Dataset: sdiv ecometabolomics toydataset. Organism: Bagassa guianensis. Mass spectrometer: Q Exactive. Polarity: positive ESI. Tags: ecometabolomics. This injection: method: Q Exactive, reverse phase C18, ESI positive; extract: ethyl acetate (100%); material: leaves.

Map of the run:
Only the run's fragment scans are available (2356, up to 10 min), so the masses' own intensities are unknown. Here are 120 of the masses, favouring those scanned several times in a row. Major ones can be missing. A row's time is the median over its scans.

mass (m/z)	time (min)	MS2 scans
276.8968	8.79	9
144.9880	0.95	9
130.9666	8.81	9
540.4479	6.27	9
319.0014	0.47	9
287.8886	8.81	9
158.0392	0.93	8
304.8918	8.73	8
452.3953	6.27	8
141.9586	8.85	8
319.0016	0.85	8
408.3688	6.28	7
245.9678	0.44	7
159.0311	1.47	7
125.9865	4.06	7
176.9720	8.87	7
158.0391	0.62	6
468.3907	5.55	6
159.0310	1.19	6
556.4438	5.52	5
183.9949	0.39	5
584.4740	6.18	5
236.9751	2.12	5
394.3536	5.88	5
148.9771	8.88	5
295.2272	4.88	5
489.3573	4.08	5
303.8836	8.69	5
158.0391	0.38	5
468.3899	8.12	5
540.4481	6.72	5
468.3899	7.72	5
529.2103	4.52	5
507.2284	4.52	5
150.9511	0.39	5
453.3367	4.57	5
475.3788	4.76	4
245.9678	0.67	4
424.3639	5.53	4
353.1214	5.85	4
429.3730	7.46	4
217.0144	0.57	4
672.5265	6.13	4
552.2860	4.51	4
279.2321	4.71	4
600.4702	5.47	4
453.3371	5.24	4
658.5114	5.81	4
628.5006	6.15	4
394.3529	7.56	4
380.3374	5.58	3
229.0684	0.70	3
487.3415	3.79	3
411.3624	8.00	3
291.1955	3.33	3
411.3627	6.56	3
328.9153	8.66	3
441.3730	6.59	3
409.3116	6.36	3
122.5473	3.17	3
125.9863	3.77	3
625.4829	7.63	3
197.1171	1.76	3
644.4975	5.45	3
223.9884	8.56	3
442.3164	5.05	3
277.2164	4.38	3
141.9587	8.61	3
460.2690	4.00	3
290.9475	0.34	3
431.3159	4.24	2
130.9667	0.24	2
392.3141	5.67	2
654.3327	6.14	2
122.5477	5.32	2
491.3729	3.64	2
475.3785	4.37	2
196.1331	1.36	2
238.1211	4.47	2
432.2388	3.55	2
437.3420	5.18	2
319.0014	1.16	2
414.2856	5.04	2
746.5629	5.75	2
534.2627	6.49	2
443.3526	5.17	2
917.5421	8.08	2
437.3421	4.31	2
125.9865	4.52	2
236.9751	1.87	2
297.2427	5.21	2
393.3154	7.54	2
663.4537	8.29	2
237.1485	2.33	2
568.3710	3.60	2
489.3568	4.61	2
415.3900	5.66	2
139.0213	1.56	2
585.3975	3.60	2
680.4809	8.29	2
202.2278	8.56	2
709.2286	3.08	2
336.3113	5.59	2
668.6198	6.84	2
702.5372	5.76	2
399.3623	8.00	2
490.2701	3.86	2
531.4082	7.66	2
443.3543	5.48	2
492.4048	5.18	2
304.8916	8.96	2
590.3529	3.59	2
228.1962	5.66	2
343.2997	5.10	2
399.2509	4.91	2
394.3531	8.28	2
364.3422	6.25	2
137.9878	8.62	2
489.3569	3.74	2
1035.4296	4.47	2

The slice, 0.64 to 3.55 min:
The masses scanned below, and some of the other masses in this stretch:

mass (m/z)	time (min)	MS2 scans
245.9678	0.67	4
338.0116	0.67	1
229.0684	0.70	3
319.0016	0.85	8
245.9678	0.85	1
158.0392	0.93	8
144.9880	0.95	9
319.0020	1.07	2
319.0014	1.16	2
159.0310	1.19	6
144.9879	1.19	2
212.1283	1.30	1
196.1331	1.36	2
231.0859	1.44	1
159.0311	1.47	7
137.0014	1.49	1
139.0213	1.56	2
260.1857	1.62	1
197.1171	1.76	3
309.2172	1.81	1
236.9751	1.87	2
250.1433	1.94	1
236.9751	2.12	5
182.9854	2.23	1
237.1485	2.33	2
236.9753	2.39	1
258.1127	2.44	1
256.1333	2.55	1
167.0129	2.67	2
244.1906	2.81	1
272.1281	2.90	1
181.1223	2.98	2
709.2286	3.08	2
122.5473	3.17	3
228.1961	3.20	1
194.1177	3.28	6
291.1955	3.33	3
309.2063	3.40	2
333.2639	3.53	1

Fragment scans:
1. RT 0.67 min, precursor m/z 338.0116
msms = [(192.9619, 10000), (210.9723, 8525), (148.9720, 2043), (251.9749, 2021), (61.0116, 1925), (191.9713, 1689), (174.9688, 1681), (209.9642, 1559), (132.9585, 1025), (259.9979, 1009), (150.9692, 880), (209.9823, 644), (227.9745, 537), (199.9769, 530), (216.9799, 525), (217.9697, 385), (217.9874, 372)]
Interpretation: Likely inorganic or metal-containing ion. (p = 0.80)

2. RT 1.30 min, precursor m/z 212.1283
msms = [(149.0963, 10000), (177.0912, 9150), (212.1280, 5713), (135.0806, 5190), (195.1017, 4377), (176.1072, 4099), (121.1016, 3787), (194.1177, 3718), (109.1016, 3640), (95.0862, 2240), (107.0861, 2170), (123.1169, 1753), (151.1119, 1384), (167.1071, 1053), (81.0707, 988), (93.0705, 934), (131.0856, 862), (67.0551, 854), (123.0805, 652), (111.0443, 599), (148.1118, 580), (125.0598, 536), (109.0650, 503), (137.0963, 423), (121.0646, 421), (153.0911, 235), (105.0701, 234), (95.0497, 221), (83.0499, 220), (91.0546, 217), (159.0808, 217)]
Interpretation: The ion is C11H18NO3+. (p = 0.97).
Fragment ions:
- 212.1280 C11H18NO3+ (precursor)
- 195.1017 C11H15O3+ (loss of NH3)
- 194.1177 C11H16NO2+ (loss of H2O)
- 177.0912 C11H13O2+ (loss of H2O + NH3)
- 176.1072 C11H14NO+ (loss of 2 H2O)
- 167.1071 C10H15O2+ (loss of CH3NO)
- 151.1119 C10H15O+ (loss of CH3NO2)
- 149.0963 C10H13O+ (loss of CH5NO2)
- 148.1118 C10H14N+ (loss of CH2O2 + H2O)
- 137.0963 C9H13O+ (loss of C2H5NO2)
- 135.0806 C9H11O+ (loss of C2H7NO2)
- 131.0856 C10H11+
- 125.0598 C7H9O2+ (loss of C4H9NO)
- 123.1169 C9H15+ (loss of C2H3NO3)
- 123.0805 C8H11O+ (loss of C3H7NO2)
- 121.1016 C9H13+ (loss of C2H5NO3)
- 121.0646 C8H9O+ (loss of C3H9NO2)
- 111.0443 C6H7O2+
- 109.1016 C8H13+
- 109.0650 C7H9O+
- 107.0861 C8H11+
- 95.0862 C7H11+
- 93.0705 C7H9+
- 81.0707 C6H9+
- 67.0551 C5H7+

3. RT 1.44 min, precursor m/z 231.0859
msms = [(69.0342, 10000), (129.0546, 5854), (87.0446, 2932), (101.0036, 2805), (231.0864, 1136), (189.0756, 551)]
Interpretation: The ion is C10H15O6+. (p = 1.00).
Candidates, with the chance of each:
- [(2R,3S)-3,4-diacetyloxy-2-hydroxybutyl] acetate, CC(=O)OCC(O)C(COC(C)=O)OC(C)=O as [M+H-H2O]+: 11%
- 2,3-diacetyloxybut-3-enyl acetate, C=C(OC(C)=O)C(COC(C)=O)OC(C)=O as [M+H]+: 3%
- not listed: 86%
Fragment ions:
- 231.0864 C10H15O6+ (precursor)
- 189.0756 C8H13O5+ (loss of C2H2O)
- 129.0546 C6H9O3+
- 87.0446 C4H7O2+
- 69.0342 C4H5O+

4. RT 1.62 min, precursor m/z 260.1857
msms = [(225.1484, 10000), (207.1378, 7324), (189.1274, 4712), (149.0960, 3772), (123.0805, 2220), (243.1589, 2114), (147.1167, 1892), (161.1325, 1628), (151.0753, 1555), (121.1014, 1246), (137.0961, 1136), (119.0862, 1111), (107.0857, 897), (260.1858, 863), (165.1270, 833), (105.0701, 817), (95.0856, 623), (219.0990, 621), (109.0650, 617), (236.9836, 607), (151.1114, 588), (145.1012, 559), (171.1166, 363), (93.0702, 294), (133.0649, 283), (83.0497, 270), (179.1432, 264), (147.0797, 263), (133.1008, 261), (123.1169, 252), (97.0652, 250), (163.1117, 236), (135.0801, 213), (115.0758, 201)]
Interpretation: Likely formula C13H22O4 ([M+NH4]+, ion C13H26NO4+).

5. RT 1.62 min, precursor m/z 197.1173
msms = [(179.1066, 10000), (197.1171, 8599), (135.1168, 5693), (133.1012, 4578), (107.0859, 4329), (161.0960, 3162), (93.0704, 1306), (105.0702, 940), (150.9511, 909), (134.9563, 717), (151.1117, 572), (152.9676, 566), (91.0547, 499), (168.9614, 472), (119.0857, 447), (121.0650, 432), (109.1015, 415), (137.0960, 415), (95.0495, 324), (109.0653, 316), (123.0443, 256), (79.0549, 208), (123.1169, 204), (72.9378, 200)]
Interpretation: C11H16O3, seen as [M+H]+. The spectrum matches Loliolide, CC1(C)CC(O)CC2(C)OC(=O)C=C12 (MSI level 2). Compound class: Organoheterocyclic compounds > Benzofurans.
Fragment ions:
- 197.1171 C11H17O3+ (precursor)
- 179.1066 C11H15O2+ (loss of H2O)
- 161.0960 C11H13O+ (loss of 2 H2O)
- 151.1117 C10H15O+ (loss of CH2O2)
- 137.0960 C9H13O+ (loss of C2H4O2)
- 135.1168 C10H15+ (loss of CH2O3)
- 133.1012 C10H13+ (loss of CH2O2 + H2O)
- 123.1169 C9H15+ (loss of C2H2O3)
- 123.0443 C7H7O2+ (loss of C4H10O)
- 121.0650 C8H9O+ (loss of C3H8O2)
- 119.0857 C9H11+ (loss of C2H6O3)
- 109.1015 C8H13+ (loss of C3H4O3)
- 109.0653 C7H9O+ (loss of C4H8O2)
- 107.0859 C8H11+ (loss of C3H6O3)
- 105.0702 C8H9+ (loss of C3H8O3)
- 95.0495 C6H7O+
- 93.0704 C7H9+
- 91.0547 C7H7+
- 79.0549 C6H7+

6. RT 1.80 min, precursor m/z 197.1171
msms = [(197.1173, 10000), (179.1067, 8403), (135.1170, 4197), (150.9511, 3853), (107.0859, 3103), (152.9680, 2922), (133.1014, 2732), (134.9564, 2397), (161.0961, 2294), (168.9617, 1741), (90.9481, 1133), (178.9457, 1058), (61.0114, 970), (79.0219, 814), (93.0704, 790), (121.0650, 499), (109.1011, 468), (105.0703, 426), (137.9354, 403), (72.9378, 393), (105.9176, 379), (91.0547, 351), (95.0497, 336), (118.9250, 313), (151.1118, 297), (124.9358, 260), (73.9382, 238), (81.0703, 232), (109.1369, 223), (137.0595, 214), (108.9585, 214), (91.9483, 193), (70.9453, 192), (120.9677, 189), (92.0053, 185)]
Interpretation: Likely formula C11H16O3 ([M+H]+, ion C11H17O3+). (p = 0.93).
Candidates for C11H16O3 [M+H]+, with the chance of each:
- Loliolide, CC1(C)CC(O)CC2(C)OC(=O)C=C12: 47%
- Pestalafuranone G, CC=CC1=C(CCC(C)O)COC1=O: 5%
- CC1C=C(CO)C2(C)COC(=O)C12C: 3%
- not listed: 45%
Fragment ions:
- 197.1173 C11H17O3+ (precursor)
- 179.1067 C11H15O2+ (loss of H2O)
- 161.0961 C11H13O+ (loss of 2 H2O)
- 135.1170 C10H15+ (loss of CH2O3)
- 133.1014 C10H13+ (loss of CH2O2 + H2O)
- 121.0650 C8H9O+ (loss of C3H8O2)
- 109.1011 C8H13+ (loss of C3H4O3)
- 107.0859 C8H11+ (loss of C3H6O3)
- 105.0703 C8H9+ (loss of C3H8O3)
- 93.0704 C7H9+
- 91.0547 C7H7+

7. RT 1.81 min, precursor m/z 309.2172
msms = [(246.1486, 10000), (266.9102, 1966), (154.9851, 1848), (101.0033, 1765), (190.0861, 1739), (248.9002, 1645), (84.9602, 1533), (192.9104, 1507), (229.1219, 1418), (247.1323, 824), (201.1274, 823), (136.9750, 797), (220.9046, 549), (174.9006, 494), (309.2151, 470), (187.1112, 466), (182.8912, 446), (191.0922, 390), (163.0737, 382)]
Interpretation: Tentative composition C17H29N2O3+.

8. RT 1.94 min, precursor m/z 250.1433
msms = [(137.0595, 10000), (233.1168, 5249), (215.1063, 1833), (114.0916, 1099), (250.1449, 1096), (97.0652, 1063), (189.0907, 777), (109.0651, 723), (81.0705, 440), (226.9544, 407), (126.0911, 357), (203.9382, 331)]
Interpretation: The ion is C14H20NO3+. (p = 0.99).
Fragment ions:
- 250.1449 C14H20NO3+ (precursor)
- 137.0595 C8H9O2+
- 114.0916 C6H12NO+
- 109.0651 C7H9O+
- 97.0652 C6H9O+
- 81.0705 C6H9+

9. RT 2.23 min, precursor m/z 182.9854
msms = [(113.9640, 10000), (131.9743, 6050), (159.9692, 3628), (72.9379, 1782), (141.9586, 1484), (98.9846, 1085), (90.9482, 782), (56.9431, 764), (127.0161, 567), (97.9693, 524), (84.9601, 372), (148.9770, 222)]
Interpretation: Likely inorganic or metal-containing ion. (p = 0.80)

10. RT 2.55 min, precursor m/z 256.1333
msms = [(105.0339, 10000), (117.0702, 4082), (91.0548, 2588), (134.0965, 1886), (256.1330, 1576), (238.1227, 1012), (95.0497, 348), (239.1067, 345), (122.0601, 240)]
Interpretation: Likely formula C16H17NO2 ([M+H]+, ion C16H18NO2+). (p = 1.00). Likely class: Benzene and substituted derivatives.
Candidates for C16H17NO2 [M+H]+, with the chance of each:
- N-Benzoyl-L-phenylalaninol, O=C(NC(CO)Cc1ccccc1)c1ccccc1: 34%
- not listed: 66%
Fragment ions:
- 256.1330 C16H18NO2+ (precursor)
- 238.1227 C16H16NO+ (loss of H2O)
- 134.0965 C9H12N+
- 117.0702 C9H9+
- 105.0339 C7H5O+
- 91.0548 C7H7+

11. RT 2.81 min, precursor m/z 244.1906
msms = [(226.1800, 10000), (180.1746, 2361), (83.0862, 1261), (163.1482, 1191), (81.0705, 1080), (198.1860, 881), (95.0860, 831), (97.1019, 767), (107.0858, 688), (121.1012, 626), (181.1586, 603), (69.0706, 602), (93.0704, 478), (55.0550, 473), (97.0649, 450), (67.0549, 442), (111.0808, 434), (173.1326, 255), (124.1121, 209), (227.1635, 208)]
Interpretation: Likely formula C13H25NO3 ([M+H]+, ion C13H26NO3+).

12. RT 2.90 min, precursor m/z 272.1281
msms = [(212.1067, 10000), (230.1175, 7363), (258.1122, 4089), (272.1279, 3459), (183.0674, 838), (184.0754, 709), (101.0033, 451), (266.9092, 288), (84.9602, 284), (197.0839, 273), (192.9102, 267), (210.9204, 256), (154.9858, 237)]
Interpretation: Tentative composition C16H18NO3+.

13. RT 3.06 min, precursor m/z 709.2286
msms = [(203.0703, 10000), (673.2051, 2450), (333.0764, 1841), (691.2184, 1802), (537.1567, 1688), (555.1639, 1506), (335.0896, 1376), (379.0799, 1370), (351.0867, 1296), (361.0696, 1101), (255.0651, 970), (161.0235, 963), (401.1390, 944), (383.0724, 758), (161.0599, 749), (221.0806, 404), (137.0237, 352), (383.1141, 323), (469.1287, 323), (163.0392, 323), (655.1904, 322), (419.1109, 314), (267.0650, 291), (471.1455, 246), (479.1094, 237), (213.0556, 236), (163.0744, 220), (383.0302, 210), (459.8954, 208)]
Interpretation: Likely formula C40H36O12 ([M+H]+, ion C40H37O12+). (p = 0.70).
Fragment ions:
- 691.2184 C40H35O11+ (loss of H2O)
- 537.1567 C32H25O8+
- 401.1390 C25H21O5+
- 351.0867 C20H15O6+
- 333.0764 C20H13O5+
- 255.0651 C15H11O4+
- 203.0703 C12H11O3+
- 161.0599 C10H9O2+
- 161.0235 C9H5O3+

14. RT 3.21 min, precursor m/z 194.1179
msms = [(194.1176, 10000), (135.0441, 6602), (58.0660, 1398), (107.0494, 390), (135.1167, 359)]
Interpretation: Likely formula C11H16NO2 ([M]+, ion C11H16NO2+). (p = 0.88).
Candidates for C11H16NO2 [M]+, with the chance of each:
- (4-carboxyphenyl)methyl-trimethylazanium, C[N+](C)(C)Cc1ccc(C(=O)O)cc1: 57%
- (3-carboxyphenyl)methyl-trimethylazanium, C[N+](C)(C)Cc1cccc(C(=O)O)c1: 6%
- not listed: 37%
Fragment ions:
- 194.1176 C11H16NO2+ (precursor)
- 135.1167 C10H15+ (loss of CHNO2)
- 135.0441 C8H7O2+ (loss of C3H9N)
- 107.0494 C7H7O+ (loss of C4H9NO)
- 58.0660 C3H8N+

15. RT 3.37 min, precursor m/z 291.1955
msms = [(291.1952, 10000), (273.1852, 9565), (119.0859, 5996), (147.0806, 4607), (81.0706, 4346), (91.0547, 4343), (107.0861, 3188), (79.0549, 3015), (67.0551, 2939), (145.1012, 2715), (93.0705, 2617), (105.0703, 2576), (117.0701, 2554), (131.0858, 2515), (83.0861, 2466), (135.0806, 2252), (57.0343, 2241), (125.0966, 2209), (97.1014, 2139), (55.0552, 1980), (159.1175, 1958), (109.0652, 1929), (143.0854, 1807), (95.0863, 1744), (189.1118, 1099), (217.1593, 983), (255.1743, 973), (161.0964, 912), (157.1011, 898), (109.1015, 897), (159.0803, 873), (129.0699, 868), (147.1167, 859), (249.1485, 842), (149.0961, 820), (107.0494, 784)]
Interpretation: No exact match. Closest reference: FA 18:2;O3 ([M+H-2H2O]+ 293.2111), shifted by -2.0157 (-H2). Ion formula C18H27O3+. The link is tentative.
Fragment ions:
- 291.1952 C18H27O3+ (precursor)
- 273.1852 C18H25O2+ (loss of H2O)
- 255.1743 C18H23O+ (loss of 2 H2O)
- 161.0964 C11H13O+
- 159.1175 C12H15+
- 157.1011 C12H13+
- 149.0961 C10H13O+
- 147.1167 C11H15+
- 147.0806 C10H11O+
- 145.1012 C11H13+
- 143.0854 C11H11+
- 135.0806 C9H11O+
- 131.0858 C10H11+
- 129.0699 C10H9+
- 125.0966 C8H13O+
- 119.0859 C9H11+
- 117.0701 C9H9+
- 109.1015 C8H13+
- 109.0652 C7H9O+
- 107.0861 C8H11+
- 107.0494 C7H7O+
- 105.0703 C8H9+
- 97.1014 C7H13+
- 95.0863 C7H11+
- 93.0705 C7H9+
- 91.0547 C7H7+
- 83.0861 C6H11+
- 81.0706 C6H9+
- 79.0549 C6H7+
- 67.0551 C5H7+
- 55.0552 C4H7+

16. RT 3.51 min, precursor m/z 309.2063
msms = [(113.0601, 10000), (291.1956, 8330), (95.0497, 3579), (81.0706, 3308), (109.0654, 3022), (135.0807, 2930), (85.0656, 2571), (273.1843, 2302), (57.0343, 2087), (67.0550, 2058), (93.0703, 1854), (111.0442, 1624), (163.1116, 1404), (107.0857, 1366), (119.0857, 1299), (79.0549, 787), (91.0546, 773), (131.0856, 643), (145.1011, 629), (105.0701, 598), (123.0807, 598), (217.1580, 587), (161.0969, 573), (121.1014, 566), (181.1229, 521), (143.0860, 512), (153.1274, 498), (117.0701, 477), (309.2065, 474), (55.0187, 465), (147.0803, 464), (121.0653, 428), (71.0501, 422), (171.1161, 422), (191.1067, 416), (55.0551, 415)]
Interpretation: The ion is C18H29O4+. (p = 0.97).
Candidates for C18H28O4 [M+H]+, with the chance of each:
- 9-L1-PhytoP (LMFA02030005), CCC1=C(C=CC(O)CCCCCCCC(=O)O)CCC1=O: 11%
- not listed: 89%
Fragment ions:
- 309.2065 C18H29O4+ (precursor)
- 291.1956 C18H27O3+ (loss of H2O)
- 191.1067 C12H15O2+
- 181.1229 C11H17O2+
- 163.1116 C11H15O+
- 161.0969 C11H13O+
- 153.1274 C10H17O+
- 147.0803 C10H11O+
- 145.1011 C11H13+
- 143.0860 C11H11+
- 135.0807 C9H11O+
- 131.0856 C10H11+
- 123.0807 C8H11O+
- 121.1014 C9H13+
- 121.0653 C8H9O+
- 119.0857 C9H11+
- 117.0701 C9H9+
- 113.0601 C6H9O2+
- 111.0442 C6H7O2+
- 109.0654 C7H9O+
- 107.0857 C8H11+
- 105.0701 C8H9+
- 95.0497 C6H7O+
- 93.0703 C7H9+
- 91.0546 C7H7+
- 85.0656 C5H9O+
- 81.0706 C6H9+
- 79.0549 C6H7+
- 71.0501 C4H7O+
- 67.0550 C5H7+
- 57.0343 C3H5O+
- 55.0551 C4H7+
- 55.0187 C3H3O+

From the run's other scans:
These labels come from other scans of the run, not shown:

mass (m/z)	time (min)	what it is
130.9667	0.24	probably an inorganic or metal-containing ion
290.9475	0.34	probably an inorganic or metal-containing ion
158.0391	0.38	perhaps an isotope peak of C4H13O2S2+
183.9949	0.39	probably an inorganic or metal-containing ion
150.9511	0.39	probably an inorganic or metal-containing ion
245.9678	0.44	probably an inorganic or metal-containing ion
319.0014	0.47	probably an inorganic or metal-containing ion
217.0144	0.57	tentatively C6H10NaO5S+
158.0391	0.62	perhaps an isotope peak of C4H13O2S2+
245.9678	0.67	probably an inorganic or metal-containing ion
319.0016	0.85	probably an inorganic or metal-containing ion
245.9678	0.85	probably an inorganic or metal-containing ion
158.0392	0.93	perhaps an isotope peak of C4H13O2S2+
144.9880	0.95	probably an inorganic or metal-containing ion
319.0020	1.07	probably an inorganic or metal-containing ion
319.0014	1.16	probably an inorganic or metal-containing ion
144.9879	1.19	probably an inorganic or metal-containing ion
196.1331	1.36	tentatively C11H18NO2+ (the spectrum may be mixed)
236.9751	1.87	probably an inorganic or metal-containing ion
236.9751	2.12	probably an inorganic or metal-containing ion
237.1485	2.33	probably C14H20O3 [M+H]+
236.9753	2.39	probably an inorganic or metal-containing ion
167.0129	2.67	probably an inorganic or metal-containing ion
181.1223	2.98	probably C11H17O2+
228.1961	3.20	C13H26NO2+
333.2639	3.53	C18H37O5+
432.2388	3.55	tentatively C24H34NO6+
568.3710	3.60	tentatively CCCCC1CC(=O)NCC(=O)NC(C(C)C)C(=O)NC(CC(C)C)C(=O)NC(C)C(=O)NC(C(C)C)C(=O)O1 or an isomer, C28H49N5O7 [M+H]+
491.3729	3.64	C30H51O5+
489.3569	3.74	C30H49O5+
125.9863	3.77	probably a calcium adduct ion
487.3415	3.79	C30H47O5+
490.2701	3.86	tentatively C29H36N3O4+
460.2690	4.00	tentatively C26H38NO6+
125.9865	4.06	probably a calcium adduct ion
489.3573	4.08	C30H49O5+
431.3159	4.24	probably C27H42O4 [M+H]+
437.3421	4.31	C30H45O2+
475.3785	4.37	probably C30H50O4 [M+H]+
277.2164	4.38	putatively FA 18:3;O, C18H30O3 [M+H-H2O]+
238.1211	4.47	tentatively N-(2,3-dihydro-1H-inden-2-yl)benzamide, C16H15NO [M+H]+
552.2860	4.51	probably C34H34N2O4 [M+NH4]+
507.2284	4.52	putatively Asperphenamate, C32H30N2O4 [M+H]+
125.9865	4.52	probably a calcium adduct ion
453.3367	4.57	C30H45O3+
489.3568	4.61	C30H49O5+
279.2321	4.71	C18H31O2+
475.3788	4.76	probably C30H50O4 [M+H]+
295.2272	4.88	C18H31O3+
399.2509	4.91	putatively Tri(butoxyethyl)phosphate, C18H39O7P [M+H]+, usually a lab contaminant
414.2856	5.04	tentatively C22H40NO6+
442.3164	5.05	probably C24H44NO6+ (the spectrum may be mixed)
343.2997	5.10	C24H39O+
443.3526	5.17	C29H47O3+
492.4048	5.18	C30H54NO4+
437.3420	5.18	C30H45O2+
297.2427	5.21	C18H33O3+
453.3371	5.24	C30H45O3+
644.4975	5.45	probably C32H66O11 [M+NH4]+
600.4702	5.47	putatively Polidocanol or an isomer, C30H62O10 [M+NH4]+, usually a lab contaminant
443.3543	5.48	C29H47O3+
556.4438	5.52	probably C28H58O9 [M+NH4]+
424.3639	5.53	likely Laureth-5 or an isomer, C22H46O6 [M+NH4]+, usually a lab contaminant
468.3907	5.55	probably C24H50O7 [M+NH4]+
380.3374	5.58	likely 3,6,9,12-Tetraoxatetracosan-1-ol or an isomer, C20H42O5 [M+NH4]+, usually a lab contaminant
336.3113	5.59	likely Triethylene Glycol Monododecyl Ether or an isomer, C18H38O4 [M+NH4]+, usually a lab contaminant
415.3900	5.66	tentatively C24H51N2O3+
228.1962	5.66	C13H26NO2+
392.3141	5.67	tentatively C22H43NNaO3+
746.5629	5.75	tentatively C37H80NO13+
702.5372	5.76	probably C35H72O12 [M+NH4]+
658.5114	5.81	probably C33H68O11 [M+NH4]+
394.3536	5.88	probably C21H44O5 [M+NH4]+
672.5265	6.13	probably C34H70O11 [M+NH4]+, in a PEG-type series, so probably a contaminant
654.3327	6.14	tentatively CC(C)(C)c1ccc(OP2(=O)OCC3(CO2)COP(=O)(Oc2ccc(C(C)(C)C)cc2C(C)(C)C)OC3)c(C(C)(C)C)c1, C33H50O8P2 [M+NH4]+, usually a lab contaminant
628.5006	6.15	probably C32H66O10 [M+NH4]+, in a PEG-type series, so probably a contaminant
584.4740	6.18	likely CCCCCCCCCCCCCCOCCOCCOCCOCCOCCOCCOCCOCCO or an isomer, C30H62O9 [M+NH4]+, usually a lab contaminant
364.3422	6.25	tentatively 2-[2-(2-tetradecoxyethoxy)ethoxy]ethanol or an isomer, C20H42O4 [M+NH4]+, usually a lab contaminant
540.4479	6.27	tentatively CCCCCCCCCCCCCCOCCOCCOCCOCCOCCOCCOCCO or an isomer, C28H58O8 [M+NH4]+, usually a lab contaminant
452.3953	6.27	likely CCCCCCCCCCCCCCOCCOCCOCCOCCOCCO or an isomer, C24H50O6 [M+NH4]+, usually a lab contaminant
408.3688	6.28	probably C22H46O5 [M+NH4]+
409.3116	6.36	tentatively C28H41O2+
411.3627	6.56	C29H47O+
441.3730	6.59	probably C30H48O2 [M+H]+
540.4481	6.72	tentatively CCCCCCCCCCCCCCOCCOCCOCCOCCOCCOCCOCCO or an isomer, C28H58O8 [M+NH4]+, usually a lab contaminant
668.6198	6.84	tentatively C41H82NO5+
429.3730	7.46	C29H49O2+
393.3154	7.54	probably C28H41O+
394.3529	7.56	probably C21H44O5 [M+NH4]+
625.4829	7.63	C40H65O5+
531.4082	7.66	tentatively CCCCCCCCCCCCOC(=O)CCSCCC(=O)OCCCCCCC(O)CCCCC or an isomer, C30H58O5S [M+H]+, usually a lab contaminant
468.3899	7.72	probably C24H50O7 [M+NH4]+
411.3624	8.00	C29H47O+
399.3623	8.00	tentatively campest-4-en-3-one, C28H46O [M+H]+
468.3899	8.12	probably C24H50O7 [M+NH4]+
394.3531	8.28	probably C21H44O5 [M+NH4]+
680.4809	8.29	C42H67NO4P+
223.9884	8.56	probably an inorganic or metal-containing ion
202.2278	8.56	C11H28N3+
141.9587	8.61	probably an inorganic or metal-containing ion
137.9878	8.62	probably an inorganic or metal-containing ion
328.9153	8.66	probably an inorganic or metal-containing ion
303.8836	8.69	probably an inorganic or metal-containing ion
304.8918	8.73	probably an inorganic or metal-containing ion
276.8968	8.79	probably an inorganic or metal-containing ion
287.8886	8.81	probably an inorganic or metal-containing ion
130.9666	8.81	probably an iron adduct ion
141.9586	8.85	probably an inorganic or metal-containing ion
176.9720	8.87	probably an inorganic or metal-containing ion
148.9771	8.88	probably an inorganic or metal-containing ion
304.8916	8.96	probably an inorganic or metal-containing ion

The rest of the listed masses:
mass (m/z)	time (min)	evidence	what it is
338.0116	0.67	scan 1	probably an inorganic or metal-containing ion
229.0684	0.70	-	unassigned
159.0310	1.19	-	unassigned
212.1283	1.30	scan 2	C11H18NO3+
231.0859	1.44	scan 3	C10H15O6+
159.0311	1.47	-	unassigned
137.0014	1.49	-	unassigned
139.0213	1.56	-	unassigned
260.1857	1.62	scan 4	probably C13H22O4 [M+NH4]+
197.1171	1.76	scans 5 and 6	putatively Loliolide, C11H16O3 [M+H]+
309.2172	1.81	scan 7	tentatively C17H29N2O3+
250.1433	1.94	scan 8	C14H20NO3+
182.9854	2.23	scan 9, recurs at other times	probably an inorganic or metal-containing ion (perhaps background, or a peak's tail)
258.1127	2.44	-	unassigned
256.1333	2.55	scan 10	probably C16H17NO2 [M+H]+
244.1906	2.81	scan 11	probably C13H25NO3 [M+H]+
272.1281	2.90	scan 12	tentatively C16H18NO3+
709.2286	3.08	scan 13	probably C40H36O12 [M+H]+
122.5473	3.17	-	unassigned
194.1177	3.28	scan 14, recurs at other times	probably C11H16NO2 [M]+ (perhaps background, or a peak's tail)
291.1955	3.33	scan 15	C18H27O3+
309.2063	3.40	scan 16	C18H29O4+
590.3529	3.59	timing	probably [M+Na]+ of the molecule that gives 568.3710 (C28H49N5O7)
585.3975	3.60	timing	probably [M+NH4]+ of the molecule that gives 568.3710 (C28H49N5O7)
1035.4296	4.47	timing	probably [2M+Na]+ of the molecule that gives 507.2284 (putatively Asperphenamate)
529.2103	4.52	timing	probably [M+Na]+ of the molecule that gives 507.2284 (putatively Asperphenamate)
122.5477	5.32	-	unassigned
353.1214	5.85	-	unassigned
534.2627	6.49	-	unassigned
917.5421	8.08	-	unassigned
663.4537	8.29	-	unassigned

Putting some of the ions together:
- At 3.60 min, 3 masses probably come from one molecule, tentatively CCCCC1CC(=O)NCC(=O)NC(C(C)C)C(=O)NC(CC(C)C)C(=O)NC(C)C(=O)NC(C(C)C)C(=O)O1 or an isomer (C28H49N5O7): 568.3710 [M+H]+, 590.3529 [M+Na]+ and 585.3975 [M+NH4]+.
- At 4.52 min, 3 masses probably come from one molecule, putatively Asperphenamate (C32H30N2O4): 507.2284 [M+H]+, 529.2103 [M+Na]+ and 1035.4296 [2M+Na]+.